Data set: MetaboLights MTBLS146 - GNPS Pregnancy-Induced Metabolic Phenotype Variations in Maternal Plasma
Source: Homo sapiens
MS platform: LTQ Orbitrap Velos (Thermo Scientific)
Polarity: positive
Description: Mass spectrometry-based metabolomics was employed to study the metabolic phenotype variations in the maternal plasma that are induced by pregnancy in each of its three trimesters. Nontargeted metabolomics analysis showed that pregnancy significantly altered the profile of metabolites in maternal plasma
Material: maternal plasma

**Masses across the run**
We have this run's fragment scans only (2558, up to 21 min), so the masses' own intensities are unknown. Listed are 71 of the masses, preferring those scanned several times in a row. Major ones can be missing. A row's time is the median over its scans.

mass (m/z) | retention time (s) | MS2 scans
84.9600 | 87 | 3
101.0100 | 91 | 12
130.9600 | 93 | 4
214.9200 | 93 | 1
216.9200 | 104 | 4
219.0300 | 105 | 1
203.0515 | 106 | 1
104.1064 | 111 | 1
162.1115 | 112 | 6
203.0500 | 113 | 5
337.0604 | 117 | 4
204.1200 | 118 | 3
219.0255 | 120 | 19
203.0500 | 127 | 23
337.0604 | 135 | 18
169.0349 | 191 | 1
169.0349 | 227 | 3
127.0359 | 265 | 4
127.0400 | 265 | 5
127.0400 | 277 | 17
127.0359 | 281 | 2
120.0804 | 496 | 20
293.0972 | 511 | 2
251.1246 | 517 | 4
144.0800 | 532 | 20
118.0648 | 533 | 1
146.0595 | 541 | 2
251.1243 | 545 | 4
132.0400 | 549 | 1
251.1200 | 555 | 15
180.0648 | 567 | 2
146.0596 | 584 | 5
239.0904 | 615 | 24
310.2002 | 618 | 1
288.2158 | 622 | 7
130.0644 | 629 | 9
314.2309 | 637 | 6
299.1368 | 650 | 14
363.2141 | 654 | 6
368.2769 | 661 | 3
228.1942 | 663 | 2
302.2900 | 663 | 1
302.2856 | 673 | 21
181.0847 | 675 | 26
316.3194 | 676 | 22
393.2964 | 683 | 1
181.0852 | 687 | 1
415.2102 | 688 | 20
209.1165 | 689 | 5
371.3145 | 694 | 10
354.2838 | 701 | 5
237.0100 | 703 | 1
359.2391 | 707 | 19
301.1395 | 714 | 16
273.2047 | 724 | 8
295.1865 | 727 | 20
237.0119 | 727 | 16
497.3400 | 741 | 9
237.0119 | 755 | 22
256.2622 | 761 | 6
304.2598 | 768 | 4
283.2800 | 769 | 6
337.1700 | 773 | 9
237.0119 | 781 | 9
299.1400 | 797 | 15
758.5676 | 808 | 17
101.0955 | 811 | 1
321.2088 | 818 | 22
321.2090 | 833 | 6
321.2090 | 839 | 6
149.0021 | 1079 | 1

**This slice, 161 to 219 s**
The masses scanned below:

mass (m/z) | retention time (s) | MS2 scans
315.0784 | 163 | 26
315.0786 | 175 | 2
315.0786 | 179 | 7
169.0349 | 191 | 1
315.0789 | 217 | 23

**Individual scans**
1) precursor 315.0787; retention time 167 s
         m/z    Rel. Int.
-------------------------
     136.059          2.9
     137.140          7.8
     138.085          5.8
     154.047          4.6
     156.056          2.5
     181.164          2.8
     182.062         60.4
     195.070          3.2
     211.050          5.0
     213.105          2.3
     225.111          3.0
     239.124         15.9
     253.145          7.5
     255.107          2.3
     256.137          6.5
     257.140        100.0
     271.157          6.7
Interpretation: Best ion formula, uncertain: C10H16N2NaO8+. A better scan would help confirm this. Some main peaks are unassigned, so the spectrum may be mixed.

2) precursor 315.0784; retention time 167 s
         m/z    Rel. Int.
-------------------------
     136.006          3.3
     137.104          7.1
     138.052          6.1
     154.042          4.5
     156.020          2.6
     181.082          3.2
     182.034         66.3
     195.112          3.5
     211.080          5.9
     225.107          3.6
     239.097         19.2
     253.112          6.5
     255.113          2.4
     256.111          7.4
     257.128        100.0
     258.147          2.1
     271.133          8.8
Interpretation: Best ion formula, uncertain: C10H16N2NaO8+. A better scan would help confirm this. Some main peaks are unassigned, so the spectrum may be mixed.

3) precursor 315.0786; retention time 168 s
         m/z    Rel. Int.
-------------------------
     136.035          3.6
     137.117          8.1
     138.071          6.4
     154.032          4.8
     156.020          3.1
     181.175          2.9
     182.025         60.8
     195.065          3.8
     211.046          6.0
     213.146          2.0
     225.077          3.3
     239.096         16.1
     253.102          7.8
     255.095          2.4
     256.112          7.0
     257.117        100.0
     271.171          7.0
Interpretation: Best ion formula, uncertain: C10H16N2NaO8+. A better scan would help confirm this. Some main peaks are unassigned, so the spectrum may be mixed.

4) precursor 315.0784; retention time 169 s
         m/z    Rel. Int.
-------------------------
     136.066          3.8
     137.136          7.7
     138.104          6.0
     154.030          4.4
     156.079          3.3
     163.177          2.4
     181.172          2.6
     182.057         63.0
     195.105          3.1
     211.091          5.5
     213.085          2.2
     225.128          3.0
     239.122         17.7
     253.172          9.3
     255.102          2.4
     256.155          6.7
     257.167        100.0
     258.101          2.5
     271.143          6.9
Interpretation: The ion is C10H16N2NaO8+. A better scan would help confirm this. Some main peaks are unassigned, so the spectrum may be mixed.

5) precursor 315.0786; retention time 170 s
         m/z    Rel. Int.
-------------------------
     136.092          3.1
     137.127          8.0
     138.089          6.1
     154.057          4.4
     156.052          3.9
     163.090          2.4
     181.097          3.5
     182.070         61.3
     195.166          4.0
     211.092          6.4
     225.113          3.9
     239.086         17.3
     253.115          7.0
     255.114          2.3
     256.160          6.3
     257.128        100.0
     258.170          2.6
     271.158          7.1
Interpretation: Best ion formula, uncertain: C10H16N2NaO8+. A better scan would help confirm this. Some main peaks are unassigned, so the spectrum may be mixed.

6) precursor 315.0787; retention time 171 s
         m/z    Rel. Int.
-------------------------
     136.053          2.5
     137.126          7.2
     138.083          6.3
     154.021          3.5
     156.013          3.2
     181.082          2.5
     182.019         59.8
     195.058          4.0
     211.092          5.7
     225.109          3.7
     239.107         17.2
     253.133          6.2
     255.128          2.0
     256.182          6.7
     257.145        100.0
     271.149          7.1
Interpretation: Best ion formula, uncertain: C10H16N2NaO8+. A better scan would help confirm this. Some main peaks are unassigned, so the spectrum may be mixed.

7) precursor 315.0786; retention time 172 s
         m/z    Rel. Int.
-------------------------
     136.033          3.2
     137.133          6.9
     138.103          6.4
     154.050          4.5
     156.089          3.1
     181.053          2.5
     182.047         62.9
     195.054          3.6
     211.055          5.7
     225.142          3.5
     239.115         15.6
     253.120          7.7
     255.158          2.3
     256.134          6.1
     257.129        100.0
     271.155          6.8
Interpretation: Best ion formula, uncertain: C10H16N2NaO8+. A better scan would help confirm this. Some main peaks are unassigned, so the spectrum may be mixed.

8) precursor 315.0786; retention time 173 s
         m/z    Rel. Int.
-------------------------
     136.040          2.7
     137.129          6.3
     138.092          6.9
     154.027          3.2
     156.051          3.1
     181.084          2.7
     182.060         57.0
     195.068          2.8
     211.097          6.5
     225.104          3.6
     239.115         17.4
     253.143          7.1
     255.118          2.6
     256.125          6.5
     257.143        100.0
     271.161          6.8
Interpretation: Best ion formula, uncertain: C10H16N2NaO8+. A better scan would help confirm this. Some main peaks are unassigned, so the spectrum may be mixed.

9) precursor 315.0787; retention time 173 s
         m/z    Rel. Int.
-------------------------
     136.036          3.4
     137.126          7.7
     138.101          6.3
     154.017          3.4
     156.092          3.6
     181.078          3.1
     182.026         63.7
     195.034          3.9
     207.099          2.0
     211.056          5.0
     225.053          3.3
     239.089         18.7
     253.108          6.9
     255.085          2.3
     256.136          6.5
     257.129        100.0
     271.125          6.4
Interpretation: Best ion formula, uncertain: C10H16N2NaO8+. A better scan would help confirm this. Some main peaks are unassigned, so the spectrum may be mixed.

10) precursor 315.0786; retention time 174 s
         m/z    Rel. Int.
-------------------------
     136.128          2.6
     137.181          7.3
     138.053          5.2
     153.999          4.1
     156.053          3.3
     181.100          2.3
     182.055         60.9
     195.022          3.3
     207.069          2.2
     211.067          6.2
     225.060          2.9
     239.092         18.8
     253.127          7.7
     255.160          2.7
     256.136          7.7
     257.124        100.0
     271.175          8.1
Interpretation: Best ion formula, uncertain: C10H16N2NaO8+. A better scan would help confirm this. Some main peaks are unassigned, so the spectrum may be mixed.

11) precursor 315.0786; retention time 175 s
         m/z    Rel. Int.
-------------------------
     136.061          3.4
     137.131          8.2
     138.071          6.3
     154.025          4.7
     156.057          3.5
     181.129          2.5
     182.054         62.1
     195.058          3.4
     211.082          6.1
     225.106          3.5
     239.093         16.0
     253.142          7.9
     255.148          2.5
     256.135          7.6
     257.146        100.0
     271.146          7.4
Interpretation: Best ion formula, uncertain: C10H16N2NaO8+. A better scan would help confirm this. Some main peaks are unassigned, so the spectrum may be mixed.

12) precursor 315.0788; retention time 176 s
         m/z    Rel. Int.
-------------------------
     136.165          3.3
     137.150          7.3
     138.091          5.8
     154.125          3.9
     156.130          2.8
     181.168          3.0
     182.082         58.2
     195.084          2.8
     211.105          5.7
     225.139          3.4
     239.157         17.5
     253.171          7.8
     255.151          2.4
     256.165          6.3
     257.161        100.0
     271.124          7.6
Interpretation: Best ion formula, uncertain: C10H16N2NaO8+. A better scan would help confirm this. Some main peaks are unassigned, so the spectrum may be mixed.

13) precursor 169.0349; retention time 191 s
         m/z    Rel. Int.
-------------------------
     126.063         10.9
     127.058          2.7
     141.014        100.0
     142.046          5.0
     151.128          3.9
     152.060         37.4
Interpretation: The ion is C5H5N4O3+. A better scan would help confirm this. Some main peaks are unassigned, so the spectrum may be mixed.

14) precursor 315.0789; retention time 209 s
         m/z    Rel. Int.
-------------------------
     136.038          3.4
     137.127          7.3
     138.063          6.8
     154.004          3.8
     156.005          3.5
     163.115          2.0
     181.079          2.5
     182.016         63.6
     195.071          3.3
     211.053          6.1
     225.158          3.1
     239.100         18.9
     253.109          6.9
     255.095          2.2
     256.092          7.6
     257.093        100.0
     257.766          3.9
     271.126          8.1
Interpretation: Best ion formula, uncertain: C10H16N2NaO8+. A better scan would help confirm this. Some main peaks are unassigned, so the spectrum may be mixed.

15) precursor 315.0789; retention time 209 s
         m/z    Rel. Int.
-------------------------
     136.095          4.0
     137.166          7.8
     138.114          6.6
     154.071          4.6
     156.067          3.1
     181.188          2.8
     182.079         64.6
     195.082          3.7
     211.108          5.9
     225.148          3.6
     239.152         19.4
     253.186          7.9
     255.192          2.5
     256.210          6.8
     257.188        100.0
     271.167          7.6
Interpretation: The ion is C10H16N2NaO8+. A better scan would help confirm this. Some main peaks are unassigned, so the spectrum may be mixed.

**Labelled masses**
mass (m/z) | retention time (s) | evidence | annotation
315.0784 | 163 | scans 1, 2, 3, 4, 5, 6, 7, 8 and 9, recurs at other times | tentatively C10H16N2NaO8+ (the spectrum may be mixed) (perhaps background, or a peak's tail)
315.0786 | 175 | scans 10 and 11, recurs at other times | tentatively C10H16N2NaO8+ (the spectrum may be mixed) (perhaps background, or a peak's tail)
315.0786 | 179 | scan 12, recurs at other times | tentatively C10H16N2NaO8+ (the spectrum may be mixed) (perhaps background, or a peak's tail)
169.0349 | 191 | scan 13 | probably C5H5N4O3+ (the spectrum may be mixed)
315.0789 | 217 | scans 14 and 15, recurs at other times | tentatively C10H16N2NaO8+ (the spectrum may be mixed) (perhaps background, or a peak's tail)